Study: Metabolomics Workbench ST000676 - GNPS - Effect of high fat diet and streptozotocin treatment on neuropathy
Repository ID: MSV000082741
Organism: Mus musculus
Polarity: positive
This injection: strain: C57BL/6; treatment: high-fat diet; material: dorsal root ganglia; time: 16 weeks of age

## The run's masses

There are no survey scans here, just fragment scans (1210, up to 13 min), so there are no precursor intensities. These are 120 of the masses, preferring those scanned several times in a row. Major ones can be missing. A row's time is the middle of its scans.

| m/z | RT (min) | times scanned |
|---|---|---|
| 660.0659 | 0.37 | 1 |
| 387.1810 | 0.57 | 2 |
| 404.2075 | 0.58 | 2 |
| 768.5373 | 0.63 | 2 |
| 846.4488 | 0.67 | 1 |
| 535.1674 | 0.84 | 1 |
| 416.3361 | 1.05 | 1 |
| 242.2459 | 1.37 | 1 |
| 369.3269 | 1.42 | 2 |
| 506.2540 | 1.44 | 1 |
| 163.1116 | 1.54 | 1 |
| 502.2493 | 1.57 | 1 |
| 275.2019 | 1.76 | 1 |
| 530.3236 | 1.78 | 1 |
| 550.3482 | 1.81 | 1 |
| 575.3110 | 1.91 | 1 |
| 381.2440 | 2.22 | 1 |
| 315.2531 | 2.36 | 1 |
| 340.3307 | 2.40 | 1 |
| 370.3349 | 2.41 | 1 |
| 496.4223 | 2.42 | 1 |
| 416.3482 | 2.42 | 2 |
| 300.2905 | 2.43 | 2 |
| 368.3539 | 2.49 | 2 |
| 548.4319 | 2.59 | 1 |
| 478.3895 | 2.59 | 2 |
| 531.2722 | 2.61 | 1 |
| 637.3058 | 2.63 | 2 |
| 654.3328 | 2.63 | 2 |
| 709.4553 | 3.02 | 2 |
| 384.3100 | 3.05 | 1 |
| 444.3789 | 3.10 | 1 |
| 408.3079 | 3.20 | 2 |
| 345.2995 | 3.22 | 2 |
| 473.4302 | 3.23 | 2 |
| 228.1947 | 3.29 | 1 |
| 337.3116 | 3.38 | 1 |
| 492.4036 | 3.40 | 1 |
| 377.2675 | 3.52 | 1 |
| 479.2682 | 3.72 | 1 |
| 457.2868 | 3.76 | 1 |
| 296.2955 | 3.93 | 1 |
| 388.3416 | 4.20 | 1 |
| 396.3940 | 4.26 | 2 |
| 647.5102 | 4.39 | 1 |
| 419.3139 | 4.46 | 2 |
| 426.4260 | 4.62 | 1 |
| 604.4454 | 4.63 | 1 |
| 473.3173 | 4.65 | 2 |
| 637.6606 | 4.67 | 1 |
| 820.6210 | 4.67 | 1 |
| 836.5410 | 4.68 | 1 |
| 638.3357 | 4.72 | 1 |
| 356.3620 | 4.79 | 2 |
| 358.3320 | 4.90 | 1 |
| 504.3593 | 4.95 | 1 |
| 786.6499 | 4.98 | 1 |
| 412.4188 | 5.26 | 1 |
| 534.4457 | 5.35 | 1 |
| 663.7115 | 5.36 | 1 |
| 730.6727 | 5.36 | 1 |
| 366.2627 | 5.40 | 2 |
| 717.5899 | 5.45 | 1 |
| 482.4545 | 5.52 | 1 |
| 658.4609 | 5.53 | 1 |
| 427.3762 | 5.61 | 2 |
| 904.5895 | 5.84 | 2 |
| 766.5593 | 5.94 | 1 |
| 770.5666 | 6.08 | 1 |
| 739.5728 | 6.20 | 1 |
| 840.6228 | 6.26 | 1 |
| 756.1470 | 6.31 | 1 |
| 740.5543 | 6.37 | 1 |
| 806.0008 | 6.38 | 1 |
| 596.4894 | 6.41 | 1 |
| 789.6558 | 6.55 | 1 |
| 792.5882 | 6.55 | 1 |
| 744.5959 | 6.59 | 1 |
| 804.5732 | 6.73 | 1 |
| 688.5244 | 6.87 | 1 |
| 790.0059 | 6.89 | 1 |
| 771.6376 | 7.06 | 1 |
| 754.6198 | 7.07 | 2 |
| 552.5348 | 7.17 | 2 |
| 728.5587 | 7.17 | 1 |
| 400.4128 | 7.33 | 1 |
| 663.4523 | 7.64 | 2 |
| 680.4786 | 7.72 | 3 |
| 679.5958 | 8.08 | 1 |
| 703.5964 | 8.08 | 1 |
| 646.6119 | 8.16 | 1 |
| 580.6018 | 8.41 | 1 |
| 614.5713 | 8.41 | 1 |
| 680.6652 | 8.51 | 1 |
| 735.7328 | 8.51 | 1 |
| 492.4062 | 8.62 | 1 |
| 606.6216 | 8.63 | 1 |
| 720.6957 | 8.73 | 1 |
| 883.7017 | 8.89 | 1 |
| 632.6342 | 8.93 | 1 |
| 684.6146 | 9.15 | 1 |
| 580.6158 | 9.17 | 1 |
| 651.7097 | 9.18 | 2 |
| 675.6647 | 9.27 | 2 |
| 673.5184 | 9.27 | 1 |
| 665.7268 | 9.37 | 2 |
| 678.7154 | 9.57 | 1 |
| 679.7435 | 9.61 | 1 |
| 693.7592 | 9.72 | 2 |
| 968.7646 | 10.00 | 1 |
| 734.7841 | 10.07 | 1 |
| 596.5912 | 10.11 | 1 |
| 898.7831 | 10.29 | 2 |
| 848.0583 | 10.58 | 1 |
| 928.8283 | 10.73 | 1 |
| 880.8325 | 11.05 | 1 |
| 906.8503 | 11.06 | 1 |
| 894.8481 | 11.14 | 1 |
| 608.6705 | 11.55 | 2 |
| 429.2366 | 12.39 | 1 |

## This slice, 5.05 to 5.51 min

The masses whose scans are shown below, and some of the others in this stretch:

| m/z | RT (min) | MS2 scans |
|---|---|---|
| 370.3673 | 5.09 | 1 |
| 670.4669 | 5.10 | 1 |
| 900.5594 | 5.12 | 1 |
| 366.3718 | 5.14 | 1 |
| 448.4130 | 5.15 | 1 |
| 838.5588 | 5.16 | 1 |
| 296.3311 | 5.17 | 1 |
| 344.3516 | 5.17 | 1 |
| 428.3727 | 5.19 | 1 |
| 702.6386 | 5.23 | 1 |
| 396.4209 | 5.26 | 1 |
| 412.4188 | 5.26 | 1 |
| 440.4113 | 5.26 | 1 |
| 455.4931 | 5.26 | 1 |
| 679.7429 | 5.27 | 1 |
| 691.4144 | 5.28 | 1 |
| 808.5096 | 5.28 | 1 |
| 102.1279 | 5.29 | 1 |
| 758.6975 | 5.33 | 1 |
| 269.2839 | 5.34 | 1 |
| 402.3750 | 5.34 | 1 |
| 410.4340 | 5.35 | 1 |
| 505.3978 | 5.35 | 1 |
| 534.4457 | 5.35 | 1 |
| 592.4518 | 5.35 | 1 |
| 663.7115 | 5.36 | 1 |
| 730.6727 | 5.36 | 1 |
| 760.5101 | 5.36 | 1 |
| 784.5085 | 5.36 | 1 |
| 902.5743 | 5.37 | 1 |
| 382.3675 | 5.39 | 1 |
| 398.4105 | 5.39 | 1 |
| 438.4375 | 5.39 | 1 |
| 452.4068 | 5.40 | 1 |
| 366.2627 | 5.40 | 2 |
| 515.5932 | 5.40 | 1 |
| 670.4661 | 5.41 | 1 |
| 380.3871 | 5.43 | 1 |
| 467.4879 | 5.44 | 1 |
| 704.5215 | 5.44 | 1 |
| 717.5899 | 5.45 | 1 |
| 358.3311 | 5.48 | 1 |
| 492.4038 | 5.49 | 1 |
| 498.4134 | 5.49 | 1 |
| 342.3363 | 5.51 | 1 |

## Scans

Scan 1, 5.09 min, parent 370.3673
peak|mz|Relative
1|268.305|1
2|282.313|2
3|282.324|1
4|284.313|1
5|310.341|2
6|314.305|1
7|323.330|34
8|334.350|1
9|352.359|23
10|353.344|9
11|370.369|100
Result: Likely formula C23H47NO2 ([M+H]+, ion C23H48NO2+). This scan alone may not settle the call. (p = 0.87).
Fragment ions: 370.369: C23H48NO2+ precursor; 352.359: C23H46NO+ (loss of H2O); 323.330: C22H43O+ (loss of CH5NO)

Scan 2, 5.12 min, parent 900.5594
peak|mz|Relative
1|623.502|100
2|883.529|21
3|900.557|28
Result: Likely formula C47H79O13P ([M+NH4]+, ion C47H83NO13P+). (p = 0.90). Likely class: Glycerophospholipids.
Fragment ions: 900.557: C47H83NO13P+ precursor; 883.529: C47H80O13P+ (loss of NH3)

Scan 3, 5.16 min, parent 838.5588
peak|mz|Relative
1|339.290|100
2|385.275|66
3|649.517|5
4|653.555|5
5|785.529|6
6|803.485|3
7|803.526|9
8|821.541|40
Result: Composition C46H81NO10P+; not identified further. (p = 1.00). Likely class: Glycerophospholipids.
Fragment ions: 785.529: C43H78O10P+ (loss of C3H3N); 339.290: C21H39O3+

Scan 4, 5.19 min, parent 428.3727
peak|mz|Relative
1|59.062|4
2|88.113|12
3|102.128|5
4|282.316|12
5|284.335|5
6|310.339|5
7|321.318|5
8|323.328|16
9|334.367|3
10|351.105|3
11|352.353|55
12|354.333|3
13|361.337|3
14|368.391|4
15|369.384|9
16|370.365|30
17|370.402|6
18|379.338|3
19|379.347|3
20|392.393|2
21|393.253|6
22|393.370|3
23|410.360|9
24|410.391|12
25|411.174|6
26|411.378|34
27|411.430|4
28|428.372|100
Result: Best ion formula, uncertain: C25H50NO4+.

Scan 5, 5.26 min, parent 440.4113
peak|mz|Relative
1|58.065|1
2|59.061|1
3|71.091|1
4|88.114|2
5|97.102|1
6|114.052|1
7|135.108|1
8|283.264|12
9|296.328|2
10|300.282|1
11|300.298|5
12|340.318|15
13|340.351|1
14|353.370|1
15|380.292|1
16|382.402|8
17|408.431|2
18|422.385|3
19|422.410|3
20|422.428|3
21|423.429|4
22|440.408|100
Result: Best ion formula, uncertain: C27H54NO3+. This scan alone may not settle the call.

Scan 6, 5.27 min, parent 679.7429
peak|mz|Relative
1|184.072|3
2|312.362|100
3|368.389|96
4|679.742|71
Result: Formula candidates: C45H95N2O+, score 0.59. The first would be C45H94N2O as [M+H]+. Assuming C45H95N2O+: fragment formulas: 368.389 C24H50NO+, 312.362 C21H46N+.

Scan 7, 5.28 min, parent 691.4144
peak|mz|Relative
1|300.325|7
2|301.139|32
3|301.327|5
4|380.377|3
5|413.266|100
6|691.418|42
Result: Best ion formula, uncertain: C40H60NaO8+. This scan alone may not settle the call. (p = 0.83).
Fragment ions: 691.418: C40H60NaO8+ precursor; 301.139: C16H22NaO4+

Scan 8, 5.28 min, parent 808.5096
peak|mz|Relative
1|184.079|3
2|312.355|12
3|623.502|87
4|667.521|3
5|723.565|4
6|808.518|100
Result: phosphatidylserine; PS 38:6; C44H74NO10P; [M+H]+.

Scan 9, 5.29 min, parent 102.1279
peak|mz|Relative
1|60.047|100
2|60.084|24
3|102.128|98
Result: Best ion formula, uncertain: C6H16N+.

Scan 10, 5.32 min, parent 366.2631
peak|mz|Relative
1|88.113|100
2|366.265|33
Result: Best ion formula, uncertain: C21H36NO4+. This scan alone may not settle the call. (p = 0.73).
Fragment ions: 366.265: C21H36NO4+ precursor; 88.113: C5H14N+

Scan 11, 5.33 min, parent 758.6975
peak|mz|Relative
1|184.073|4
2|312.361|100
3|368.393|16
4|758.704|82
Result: Formula candidates: C49H92NO4+, score 0.10.

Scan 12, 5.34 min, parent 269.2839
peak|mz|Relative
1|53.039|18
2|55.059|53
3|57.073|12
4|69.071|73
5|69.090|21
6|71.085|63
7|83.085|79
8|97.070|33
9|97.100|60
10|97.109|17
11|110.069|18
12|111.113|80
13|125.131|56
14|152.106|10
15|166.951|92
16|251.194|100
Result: Best ion formula, uncertain: C18H37O+.

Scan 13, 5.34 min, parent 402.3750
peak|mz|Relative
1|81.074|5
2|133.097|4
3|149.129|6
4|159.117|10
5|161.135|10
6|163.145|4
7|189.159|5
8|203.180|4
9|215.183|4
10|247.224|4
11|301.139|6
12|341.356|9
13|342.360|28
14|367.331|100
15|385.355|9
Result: Composition C27H48NO+; not identified further. This scan alone may not settle the call. Much of the strong signal is not assigned to this ion.

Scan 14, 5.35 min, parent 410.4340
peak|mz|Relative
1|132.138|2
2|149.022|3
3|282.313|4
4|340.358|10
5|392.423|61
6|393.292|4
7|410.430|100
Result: Formula candidates: C27H56NO+, score 0.96. The first would be C27H55NO as [M+H]+. Assuming C27H56NO+: assigned ions: 392.423 C27H54N+, 340.358 C22H46NO+. Losses from the precursor: H2O to 392.423.

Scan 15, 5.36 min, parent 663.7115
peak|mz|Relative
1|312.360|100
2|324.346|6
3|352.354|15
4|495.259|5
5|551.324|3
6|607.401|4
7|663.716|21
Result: Best ion formula, uncertain: C44H91N2O+. (p = 0.65).
Fragment ions: 663.716: C44H91N2O+ precursor; 312.360: C21H46N+

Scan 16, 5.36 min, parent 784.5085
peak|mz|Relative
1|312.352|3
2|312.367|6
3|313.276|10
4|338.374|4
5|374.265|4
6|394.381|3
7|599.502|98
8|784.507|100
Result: [M+H]+ of PS 36:4, C42H74NO10P (rule-based lipid annotation). Sum composition; the individual chains are not resolved.
Fragment ions: 784.507: C42H75NO10P+ precursor; 599.502: C39H67O4+; 313.276: C22H35N+•

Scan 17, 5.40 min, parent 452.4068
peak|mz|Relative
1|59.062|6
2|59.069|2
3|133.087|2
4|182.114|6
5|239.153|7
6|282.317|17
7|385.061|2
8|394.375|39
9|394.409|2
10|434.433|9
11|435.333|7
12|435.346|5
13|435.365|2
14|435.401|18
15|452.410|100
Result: Best ion formula, uncertain: C28H54NO3+. This scan alone may not settle the call.

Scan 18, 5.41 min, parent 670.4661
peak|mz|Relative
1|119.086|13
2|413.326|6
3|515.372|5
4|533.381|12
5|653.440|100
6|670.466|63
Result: Best ion formula, uncertain: C40H64NO7+. (p = 0.87).
Fragment ions: 670.466: C40H64NO7+ precursor; 653.440: C40H61O7+ (loss of NH3); 533.381: C32H53O6+; 515.372: C32H51O5+; 413.326: C24H45O5+; 119.086: C9H11+

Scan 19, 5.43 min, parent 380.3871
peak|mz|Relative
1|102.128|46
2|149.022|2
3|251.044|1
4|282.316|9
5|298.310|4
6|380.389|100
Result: Composition C25H50NO+; not identified further. (p = 0.97).
Fragment ions: 380.389: C25H50NO+ precursor; 298.310: C19H40NO+ (loss of C6H10); 282.316: C19H40N+ (loss of C6H10O); 102.128: C6H16N+

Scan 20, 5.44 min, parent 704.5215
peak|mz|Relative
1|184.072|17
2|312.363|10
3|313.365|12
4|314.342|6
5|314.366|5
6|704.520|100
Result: Fragments are those of a phosphatidylcholine. Mass fits PC 30:1, C38H74NO8P, as [M+H]+.
Fragment ions: 704.520: C38H75NO8P+ precursor; 314.342: C20H44NO+; 312.363: C21H46N+; 184.072: C5H15NO4P+

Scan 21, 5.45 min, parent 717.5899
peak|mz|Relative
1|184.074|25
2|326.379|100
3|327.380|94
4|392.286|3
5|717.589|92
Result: Likely formula C40H81N2O6P ([M+H]+, ion C40H82N2O6P+). (p = 0.96). Likely class: Sphingolipids.
Fragment ions: 717.589: C40H82N2O6P+ precursor; 326.379: C22H48N+; 184.074: C5H15NO4P+

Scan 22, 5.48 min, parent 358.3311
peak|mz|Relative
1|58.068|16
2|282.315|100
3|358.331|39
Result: Best ion formula, uncertain: C21H44NO3+. (p = 0.69).
Fragment ions: 358.331: C21H44NO3+ precursor; 282.315: C19H40N+ (loss of C2H4O3)

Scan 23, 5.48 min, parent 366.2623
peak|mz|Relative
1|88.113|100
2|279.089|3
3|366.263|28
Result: Best ion formula, uncertain: C21H36NO4+. This scan alone may not settle the call. (p = 0.72).
Fragment ions: 366.263: C21H36NO4+ precursor; 88.113: C5H14N+

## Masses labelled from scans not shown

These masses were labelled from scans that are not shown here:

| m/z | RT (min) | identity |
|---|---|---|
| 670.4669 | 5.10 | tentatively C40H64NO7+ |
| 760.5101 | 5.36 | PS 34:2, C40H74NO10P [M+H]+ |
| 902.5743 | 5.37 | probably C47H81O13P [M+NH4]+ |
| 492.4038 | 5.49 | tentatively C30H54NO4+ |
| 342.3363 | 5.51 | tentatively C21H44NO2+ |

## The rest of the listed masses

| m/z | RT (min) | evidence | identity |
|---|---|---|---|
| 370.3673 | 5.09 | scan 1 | probably C23H47NO2 [M+H]+ |
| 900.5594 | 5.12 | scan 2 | probably C47H79O13P [M+NH4]+ |
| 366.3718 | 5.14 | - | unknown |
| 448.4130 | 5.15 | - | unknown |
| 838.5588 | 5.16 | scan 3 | C46H81NO10P+ |
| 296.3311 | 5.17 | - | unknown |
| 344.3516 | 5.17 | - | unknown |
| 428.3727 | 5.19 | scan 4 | tentatively C25H50NO4+ |
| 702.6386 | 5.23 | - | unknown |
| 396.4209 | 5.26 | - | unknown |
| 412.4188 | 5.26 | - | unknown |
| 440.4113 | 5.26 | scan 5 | tentatively C27H54NO3+ |
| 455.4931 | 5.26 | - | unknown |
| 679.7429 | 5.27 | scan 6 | unknown |
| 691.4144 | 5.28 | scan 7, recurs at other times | tentatively C40H60NaO8+ (perhaps background, or a peak's tail) |
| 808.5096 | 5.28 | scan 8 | PS 38:6, C44H74NO10P [M+H]+ |
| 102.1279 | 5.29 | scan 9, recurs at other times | tentatively C6H16N+ (perhaps background, or a peak's tail) |
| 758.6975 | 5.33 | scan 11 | unknown |
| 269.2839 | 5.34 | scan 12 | tentatively C18H37O+ |
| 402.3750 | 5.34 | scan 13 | probably C27H48NO+ (the spectrum may be mixed) |
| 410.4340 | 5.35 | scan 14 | unknown |
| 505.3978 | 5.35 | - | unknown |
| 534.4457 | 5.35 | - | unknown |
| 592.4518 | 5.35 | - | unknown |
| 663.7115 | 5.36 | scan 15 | tentatively C44H91N2O+ |
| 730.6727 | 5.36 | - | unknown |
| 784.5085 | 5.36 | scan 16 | PS 36:4, C42H74NO10P [M+H]+ |
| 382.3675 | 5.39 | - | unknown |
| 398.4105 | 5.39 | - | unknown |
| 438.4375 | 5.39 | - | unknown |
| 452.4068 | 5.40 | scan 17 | tentatively C28H54NO3+ |
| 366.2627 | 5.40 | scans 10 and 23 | tentatively C21H36NO4+ |
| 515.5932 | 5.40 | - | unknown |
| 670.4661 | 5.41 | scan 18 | tentatively C40H64NO7+ |
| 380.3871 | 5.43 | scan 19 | C25H50NO+ |
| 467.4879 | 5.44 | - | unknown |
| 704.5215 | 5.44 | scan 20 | PC 30:1, C38H74NO8P [M+H]+ |
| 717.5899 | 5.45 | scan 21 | probably C40H81N2O6P [M+H]+ |
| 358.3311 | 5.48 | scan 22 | tentatively C21H44NO3+ |
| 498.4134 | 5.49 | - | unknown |